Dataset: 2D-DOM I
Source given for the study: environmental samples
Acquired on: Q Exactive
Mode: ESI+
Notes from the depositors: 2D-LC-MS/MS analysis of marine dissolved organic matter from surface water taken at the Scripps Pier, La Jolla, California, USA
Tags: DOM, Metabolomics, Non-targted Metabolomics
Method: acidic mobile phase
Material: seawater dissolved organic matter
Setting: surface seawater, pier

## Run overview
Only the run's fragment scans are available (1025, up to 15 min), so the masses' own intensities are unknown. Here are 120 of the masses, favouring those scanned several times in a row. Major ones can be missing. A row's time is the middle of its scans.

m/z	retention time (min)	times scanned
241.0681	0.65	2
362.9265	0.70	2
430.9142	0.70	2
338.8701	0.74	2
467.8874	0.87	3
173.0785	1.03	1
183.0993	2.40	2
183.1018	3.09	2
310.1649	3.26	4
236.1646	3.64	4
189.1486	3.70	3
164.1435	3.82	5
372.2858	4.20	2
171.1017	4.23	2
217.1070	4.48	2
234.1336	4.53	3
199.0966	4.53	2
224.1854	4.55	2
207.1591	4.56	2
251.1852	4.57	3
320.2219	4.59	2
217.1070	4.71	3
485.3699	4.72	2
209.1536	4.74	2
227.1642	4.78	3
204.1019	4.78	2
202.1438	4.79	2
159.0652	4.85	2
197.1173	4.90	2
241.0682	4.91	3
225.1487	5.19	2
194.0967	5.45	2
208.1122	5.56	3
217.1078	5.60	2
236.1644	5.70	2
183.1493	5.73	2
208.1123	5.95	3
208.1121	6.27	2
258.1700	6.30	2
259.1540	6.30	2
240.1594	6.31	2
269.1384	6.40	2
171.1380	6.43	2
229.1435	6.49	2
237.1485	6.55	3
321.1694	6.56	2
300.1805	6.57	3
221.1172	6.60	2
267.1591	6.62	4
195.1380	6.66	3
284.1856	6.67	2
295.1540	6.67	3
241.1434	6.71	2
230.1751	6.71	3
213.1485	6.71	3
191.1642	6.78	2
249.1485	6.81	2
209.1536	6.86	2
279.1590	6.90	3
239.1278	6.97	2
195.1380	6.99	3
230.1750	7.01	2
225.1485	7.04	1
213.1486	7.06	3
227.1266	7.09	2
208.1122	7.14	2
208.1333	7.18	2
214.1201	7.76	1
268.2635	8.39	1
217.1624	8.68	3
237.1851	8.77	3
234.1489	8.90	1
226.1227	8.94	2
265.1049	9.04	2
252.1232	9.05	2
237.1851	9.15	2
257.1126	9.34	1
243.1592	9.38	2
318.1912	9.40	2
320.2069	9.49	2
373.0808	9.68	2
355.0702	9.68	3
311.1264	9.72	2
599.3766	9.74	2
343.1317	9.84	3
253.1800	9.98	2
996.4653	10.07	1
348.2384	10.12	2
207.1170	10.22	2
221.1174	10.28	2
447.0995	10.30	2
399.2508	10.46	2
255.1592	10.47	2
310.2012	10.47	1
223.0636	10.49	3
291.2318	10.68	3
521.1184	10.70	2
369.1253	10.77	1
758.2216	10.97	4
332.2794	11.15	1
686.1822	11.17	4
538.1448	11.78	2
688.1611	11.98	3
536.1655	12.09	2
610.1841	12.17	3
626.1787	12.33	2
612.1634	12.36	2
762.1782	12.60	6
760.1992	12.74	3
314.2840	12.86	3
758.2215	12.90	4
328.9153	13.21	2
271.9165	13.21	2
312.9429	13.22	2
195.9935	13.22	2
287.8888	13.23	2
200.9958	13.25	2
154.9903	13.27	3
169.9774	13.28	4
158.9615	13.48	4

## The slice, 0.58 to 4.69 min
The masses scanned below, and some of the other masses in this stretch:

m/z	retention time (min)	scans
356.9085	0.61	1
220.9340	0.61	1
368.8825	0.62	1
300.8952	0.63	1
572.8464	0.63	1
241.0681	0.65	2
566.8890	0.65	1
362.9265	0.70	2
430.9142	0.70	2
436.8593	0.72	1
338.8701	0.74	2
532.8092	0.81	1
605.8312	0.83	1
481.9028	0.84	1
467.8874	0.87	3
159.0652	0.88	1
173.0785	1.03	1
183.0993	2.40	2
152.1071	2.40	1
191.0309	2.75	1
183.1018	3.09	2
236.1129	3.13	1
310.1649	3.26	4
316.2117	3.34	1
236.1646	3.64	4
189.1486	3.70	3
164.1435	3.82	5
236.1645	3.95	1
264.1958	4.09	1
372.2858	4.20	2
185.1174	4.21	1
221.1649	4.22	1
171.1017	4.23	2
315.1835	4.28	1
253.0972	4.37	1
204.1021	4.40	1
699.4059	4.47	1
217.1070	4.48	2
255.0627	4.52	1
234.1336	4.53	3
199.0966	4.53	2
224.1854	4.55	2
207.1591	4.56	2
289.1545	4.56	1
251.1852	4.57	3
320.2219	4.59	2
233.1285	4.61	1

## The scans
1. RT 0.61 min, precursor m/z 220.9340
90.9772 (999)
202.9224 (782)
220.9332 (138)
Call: Likely inorganic or metal-containing ion.

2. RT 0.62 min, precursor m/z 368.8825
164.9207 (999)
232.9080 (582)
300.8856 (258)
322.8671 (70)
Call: Likely inorganic or metal-containing ion.

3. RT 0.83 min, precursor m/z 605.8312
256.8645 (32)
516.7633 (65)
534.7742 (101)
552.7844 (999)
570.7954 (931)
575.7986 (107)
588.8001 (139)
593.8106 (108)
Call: Likely inorganic or metal-containing ion.

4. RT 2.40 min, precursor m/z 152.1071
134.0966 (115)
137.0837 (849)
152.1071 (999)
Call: C9H14NO+; most likely C9H13NO as [M+H]+. No structure assigned.
Peak assignments: m/z 134.0966 C9H12N+ (H2O lost); m/z 137.0837 C8H11NO+•; m/z 152.1071 precursor

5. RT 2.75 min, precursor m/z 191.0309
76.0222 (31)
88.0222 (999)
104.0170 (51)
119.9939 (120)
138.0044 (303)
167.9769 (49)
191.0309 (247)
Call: C6H11N2OS2+; most likely C6H10N2OS2 as [M+H]+. No structure assigned.
Peak assignments: m/z 88.0222 C3H6NS+; m/z 104.0170 C3H6NOS+ (C3H5NS lost); m/z 119.9939 C3H6NS2+ (C3H5NO lost); m/z 138.0044 C3H8NOS2+ (C3H3N lost); m/z 191.0309 precursor
Structure candidates for C6H10N2OS2 [M+H]+, most likely first: N#CCCSC(=S)NCCO (in silico), p=5%; CN(C)C(=S)S(=O)CCC#N (in silico), p=5%; something else, p=90%

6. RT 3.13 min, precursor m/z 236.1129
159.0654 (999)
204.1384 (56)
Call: [M+NH4]+ of C9H14O6, probably triacetin, CC(=O)OCC(COC(C)=O)OC(C)=O.
Peak assignments: m/z 159.0654 C7H11O4+ (C2H7NO2 lost)
Structure candidates for C9H14O6 [M+NH4]+, most likely first: triacetin, CC(=O)OCC(COC(C)=O)OC(C)=O, p=80%; 1,1-diacetyloxypropan-2-yl acetate, CC(=O)OC(C)C(OC(C)=O)OC(C)=O, p=4%; something else, p=16%

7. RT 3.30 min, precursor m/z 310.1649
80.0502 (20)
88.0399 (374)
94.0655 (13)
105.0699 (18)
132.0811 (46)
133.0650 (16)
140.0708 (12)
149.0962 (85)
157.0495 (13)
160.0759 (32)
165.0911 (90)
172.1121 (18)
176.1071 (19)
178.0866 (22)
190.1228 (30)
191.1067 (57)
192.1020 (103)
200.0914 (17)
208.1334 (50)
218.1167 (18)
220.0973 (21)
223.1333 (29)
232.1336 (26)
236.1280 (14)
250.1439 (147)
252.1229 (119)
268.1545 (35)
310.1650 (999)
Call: The ion is C16H24NO5+.
Peak assignments: m/z 80.0502 C5H6N+; m/z 88.0399 C3H6NO2+; m/z 105.0699 C8H9+; m/z 132.0811 C9H10N+; m/z 133.0650 C9H9O+; m/z 149.0962 C10H13O+; m/z 160.0759 C10H10NO+; m/z 165.0911 C10H13O2+; m/z 172.1121 C12H14N+; m/z 176.1071 C11H14NO+; m/z 178.0866 C10H12NO2+; m/z 190.1228 C12H16NO+; m/z 191.1067 C12H15O2+; m/z 192.1020 C11H14NO2+; m/z 200.0914 C9H14NO4+; m/z 208.1334 C12H18NO2+; m/z 220.0973 C12H14NO3+ (C4H10O2 lost); m/z 223.1333 C13H19O3+ (C3H5NO2 lost); m/z 232.1336 C14H18NO2+ (C2H6O3 lost); m/z 250.1439 C14H20NO3+ (C2H4O2 lost); m/z 252.1229 C13H18NO4+ (C3H6O lost); m/z 268.1545 C14H22NO4+ (C2H2O lost); m/z 310.1650 precursor

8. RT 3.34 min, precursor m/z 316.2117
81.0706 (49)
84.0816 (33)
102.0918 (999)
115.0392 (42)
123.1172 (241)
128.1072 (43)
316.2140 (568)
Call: C16H30NO5+; most likely C16H29NO5 as [M+H]+. No structure assigned. Class: Fatty Acyls.
Peak assignments: m/z 81.0706 C6H9+; m/z 102.0918 C5H12NO+; m/z 115.0392 C5H7O3+; m/z 123.1172 C9H15+; m/z 128.1072 C7H14NO+; m/z 316.2140 precursor
Structure candidates for C16H29NO5 [M+H]+, most likely first: COC(=O)CCC(=O)OCCN1C(C)(C)CC(O)CC1(C)C, p=11%; CC1(C)CC(OC(=O)CCCC(=O)O)CC(C)(C)N1CCO (in silico), p=3%; COC(=O)CCC(=O)OC1CC(C)(C)N(CCO)C(C)(C)C1 (in silico), p=3%; something else, p=83%

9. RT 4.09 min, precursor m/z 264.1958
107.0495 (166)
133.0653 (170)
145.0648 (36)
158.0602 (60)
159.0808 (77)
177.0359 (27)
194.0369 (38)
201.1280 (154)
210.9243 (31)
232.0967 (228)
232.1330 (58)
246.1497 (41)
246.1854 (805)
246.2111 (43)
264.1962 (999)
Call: [M+H]+ of C16H25NO2, probably Desvenlafaxine, CN(C)CC(c1ccc(O)cc1)C1(O)CCCCC1. Class: Organooxygen compounds.
Peak assignments: m/z 107.0495 C7H7O+; m/z 133.0653 C9H9O+; m/z 145.0648 C10H9O+; m/z 201.1280 C14H17O+; m/z 246.1854 C16H24NO+ (H2O lost); m/z 264.1962 precursor
Structure candidates for C16H25NO2 [M+H]+, most likely first: Desvenlafaxine, CN(C)CC(c1ccc(O)cc1)C1(O)CCCCC1, p=72%; something else, p=28%

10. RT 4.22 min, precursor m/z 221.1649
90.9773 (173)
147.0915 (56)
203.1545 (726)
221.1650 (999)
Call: C13H21N2O+; most likely C13H20N2O as [M+H]+. No structure assigned.
Peak assignments: m/z 147.0915 C9H11N2+ (C4H10O lost); m/z 203.1545 C13H19N2+ (H2O lost); m/z 221.1650 precursor

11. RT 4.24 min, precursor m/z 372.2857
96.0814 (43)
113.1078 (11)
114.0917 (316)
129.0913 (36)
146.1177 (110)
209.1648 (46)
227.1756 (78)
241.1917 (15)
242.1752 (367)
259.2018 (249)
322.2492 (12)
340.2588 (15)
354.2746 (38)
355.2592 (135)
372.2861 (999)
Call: C19H38N3O4+; most likely C19H37N3O4 as [M+H]+. No structure assigned.
Peak assignments: m/z 96.0814 C6H10N+; m/z 114.0917 C6H12NO+; m/z 129.0913 C7H13O2+; m/z 146.1177 C7H16NO2+; m/z 209.1648 C12H21N2O+; m/z 227.1756 C12H23N2O2+; m/z 242.1752 C13H24NO3+; m/z 259.2018 C13H27N2O3+; m/z 354.2746 C19H36N3O3+ (H2O lost); m/z 355.2592 C19H35N2O4+ (NH3 lost); m/z 372.2861 precursor
Structure candidates for C19H37N3O4 [M+H]+, most likely first: COC(=O)CCCCCNC(=O)CCCCCNC(=O)CCCCCN (in silico), p=21%; something else, p=79%

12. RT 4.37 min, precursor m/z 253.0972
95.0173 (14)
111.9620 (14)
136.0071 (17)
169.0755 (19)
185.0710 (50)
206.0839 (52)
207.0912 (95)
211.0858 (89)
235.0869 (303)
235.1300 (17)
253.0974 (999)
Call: C15H13N2O2+; most likely C15H12N2O2 as [M+H]+. No structure assigned.
Peak assignments: m/z 185.0710 C11H9N2O+ (C4H4O lost); m/z 206.0839 C14H10N2+•; m/z 235.0869 C15H11N2O+ (H2O lost); m/z 253.0974 precursor
Structure candidates for C15H12N2O2 [M+H]+, most likely first: 3-(1H-perimidin-2-yl)but-2-enoic acid, CC(=CC(=O)O)C1=Nc2cccc3cccc(c23)N1, p=12%; CC(=O)c1cc2c([nH]c3ccccc32)c(C(C)=O)n1 (in silico), p=9%; something else, p=79%

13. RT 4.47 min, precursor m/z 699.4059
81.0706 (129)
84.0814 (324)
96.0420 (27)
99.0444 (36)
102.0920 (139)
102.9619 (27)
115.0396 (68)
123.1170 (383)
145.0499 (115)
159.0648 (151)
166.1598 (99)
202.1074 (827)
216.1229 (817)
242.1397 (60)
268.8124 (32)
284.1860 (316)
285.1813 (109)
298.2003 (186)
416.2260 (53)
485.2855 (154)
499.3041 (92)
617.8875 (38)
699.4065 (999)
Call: Low-mass fragments fit 166.1598 C11H20N+, 145.0499 C6H9O4+, 123.1170 C9H15+, 115.0396 C5H7O3+, 102.0920 C5H12NO+, 84.0814 C5H10N+, 81.0706 C6H9+.

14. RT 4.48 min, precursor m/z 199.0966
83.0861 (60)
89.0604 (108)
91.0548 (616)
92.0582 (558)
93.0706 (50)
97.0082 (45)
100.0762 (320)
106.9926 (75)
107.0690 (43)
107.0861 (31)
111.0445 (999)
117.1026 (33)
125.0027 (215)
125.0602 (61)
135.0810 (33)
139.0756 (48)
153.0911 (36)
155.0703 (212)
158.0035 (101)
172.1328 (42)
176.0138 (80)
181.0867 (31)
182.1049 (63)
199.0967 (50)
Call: The ion is C10H15O4+.
Peak assignments: m/z 83.0861 C6H11+; m/z 89.0604 C4H9O2+; m/z 91.0548 C7H7+; m/z 93.0706 C7H9+; m/z 111.0445 C6H7O2+ (C4H8O2 lost); m/z 125.0602 C7H9O2+ (C3H6O2 lost); m/z 139.0756 C8H11O2+ (C2H4O2 lost); m/z 155.0703 C8H11O3+ (C2H4O lost); m/z 199.0967 precursor

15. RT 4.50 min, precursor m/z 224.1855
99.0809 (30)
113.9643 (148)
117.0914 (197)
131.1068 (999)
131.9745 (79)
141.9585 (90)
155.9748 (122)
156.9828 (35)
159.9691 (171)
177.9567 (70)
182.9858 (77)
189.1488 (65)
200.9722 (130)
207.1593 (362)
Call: C10H26NO4+; most likely C10H22O4 as [M+NH4]+. No structure assigned.
Peak assignments: m/z 117.0914 C6H13O2+; m/z 131.1068 C7H15O2+; m/z 189.1488 C10H21O3+ (H2O + NH3 lost); m/z 207.1593 C10H23O4+ (NH3 lost)
Structure candidates for C10H22O4 [M+NH4]+, most likely first: COCC(C)OCC(C)OCC(C)O, p=14%; 3-[3-(3-methoxypropoxy)propoxy]propan-1-ol, COCCCOCCCOCCCO, p=5%; something else, p=81%

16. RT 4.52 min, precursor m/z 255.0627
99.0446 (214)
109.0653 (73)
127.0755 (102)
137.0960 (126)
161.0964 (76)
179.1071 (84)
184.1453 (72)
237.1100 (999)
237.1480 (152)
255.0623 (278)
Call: The ion is C10H16KO5+. This ion alone may not settle the call.

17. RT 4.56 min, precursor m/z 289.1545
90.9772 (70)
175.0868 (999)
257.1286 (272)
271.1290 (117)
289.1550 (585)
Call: Tentatively COC(=O)c1ccc(C)cc1C1=NC(C)(C(C)C)C(=O)N1 or a related isomer (C16H20N2O3, [M+H]+). This scan alone may not settle the call.
Peak assignments: m/z 175.0868 C10H11N2O+; m/z 257.1286 C15H17N2O2+ (CH4O lost); m/z 289.1550 precursor
Structure candidates for C16H20N2O3 [M+H]+, most likely first: COC(=O)c1ccc(C)cc1C1=NC(C)(C(C)C)C(=O)N1, p=45%; Rollipyrrole, C=CC1=C(C)C(=O)NC1(C=C1NC(=O)C(CC)=C1C)OC, p=6%; Imazamethabenz methyl (meta), COC(=O)c1cc(C)ccc1C1=NC(C)(C(C)C)C(=O)N1, p=5%; COc1ncnc2c1CCC1C(C)C(=O)C(=CO)CC21C, p=3%; something else, p=41%

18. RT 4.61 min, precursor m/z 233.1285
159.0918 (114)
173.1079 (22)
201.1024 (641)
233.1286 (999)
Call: C13H17N2O2+; most likely C13H16N2O2 as [M+H]+. No structure assigned.
Peak assignments: m/z 159.0918 C10H11N2+ (C3H6O2 lost); m/z 201.1024 C12H13N2O+ (CH4O lost); m/z 233.1286 precursor

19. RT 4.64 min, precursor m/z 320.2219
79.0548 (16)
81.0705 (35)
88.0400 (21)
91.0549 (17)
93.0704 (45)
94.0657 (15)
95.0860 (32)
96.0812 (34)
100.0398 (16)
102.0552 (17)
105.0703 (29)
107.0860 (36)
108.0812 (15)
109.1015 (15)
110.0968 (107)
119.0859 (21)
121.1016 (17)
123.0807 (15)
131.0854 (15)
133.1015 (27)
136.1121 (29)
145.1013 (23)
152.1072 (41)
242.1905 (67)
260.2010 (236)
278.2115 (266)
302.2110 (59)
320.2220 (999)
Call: The ion is C19H30NO3+.
Peak assignments: m/z 79.0548 C6H7+; m/z 81.0705 C6H9+; m/z 88.0400 C3H6NO2+; m/z 91.0549 C7H7+; m/z 93.0704 C7H9+; m/z 94.0657 C6H8N+; m/z 95.0860 C7H11+; m/z 96.0812 C6H10N+; m/z 100.0398 C4H6NO2+; m/z 102.0552 C4H8NO2+; m/z 105.0703 C8H9+; m/z 107.0860 C8H11+; m/z 108.0812 C7H10N+; m/z 109.1015 C8H13+; m/z 110.0968 C7H12N+; m/z 119.0859 C9H11+; m/z 121.1016 C9H13+; m/z 123.0807 C8H11O+; m/z 131.0854 C10H11+; m/z 133.1015 C10H13+; m/z 136.1121 C9H14N+; m/z 145.1013 C11H13+; m/z 152.1072 C9H14NO+; m/z 242.1905 C17H24N+ (C2H6O3 lost); m/z 260.2010 C17H26NO+ (C2H4O2 lost); m/z 278.2115 C17H28NO2+ (C2H2O lost); m/z 302.2110 C19H28NO2+ (H2O lost); m/z 320.2220 precursor

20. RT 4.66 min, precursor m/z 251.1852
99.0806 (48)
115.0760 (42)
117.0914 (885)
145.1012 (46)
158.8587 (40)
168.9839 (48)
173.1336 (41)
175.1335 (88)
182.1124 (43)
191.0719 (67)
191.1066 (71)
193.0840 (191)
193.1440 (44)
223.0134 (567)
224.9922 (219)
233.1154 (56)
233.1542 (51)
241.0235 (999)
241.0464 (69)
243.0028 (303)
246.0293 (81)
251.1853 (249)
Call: C12H27O5+; most likely C12H26O5 as [M+H]+. No structure assigned. Some main peaks are unassigned, so the spectrum may be mixed.

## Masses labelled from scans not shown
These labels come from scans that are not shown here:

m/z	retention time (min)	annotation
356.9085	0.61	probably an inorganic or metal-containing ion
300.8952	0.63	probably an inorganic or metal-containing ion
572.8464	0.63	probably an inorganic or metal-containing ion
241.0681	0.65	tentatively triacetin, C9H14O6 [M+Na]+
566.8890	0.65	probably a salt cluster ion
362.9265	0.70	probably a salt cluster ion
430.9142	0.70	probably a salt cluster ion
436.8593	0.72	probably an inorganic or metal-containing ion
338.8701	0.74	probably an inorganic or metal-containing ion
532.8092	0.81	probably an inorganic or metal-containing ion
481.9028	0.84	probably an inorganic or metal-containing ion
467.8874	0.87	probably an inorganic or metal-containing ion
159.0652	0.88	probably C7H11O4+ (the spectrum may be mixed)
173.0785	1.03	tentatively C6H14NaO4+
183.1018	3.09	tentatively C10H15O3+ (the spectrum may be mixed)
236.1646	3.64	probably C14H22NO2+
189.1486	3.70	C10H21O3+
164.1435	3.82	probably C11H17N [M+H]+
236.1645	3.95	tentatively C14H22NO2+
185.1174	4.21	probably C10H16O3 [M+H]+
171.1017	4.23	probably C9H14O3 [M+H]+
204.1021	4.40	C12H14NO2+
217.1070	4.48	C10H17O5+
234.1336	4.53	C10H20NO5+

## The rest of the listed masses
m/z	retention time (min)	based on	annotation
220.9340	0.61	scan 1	probably an inorganic or metal-containing ion
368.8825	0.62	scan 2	probably an inorganic or metal-containing ion
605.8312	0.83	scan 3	probably an inorganic or metal-containing ion
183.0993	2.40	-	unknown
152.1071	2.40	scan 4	probably C9H13NO [M+H]+
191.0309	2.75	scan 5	probably C6H10N2OS2 [M+H]+
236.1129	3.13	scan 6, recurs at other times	likely triacetin, C9H14O6 [M+NH4]+ (perhaps background, or a peak's tail)
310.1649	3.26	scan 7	C16H24NO5+
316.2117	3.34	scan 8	probably C16H29NO5 [M+H]+
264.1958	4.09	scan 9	likely Desvenlafaxine, C16H25NO2 [M+H]+
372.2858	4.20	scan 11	probably C19H37N3O4 [M+H]+
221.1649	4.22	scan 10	probably C13H20N2O [M+H]+
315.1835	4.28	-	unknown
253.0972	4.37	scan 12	probably C15H12N2O2 [M+H]+
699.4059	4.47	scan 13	unknown
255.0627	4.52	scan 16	probably C10H16KO5+
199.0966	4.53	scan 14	C10H15O4+
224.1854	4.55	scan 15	probably C10H22O4 [M+NH4]+
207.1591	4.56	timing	probably [M+H]+ of the molecule that gives 224.1854 (C10H22O4)
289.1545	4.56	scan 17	tentatively COC(=O)c1ccc(C)cc1C1=NC(C)(C(C)C)C(=O)N1 or an isomer, C16H20N2O3 [M+H]+
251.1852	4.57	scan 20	probably C12H26O5 [M+H]+ (the spectrum may be mixed)
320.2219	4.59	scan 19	C19H30NO3+
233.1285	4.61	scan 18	probably C13H16N2O2 [M+H]+

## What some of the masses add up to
- At 4.55 min, 2 masses probably come from one molecule, C10H22O4: 224.1854 [M+NH4]+ and 207.1591 [M+H]+.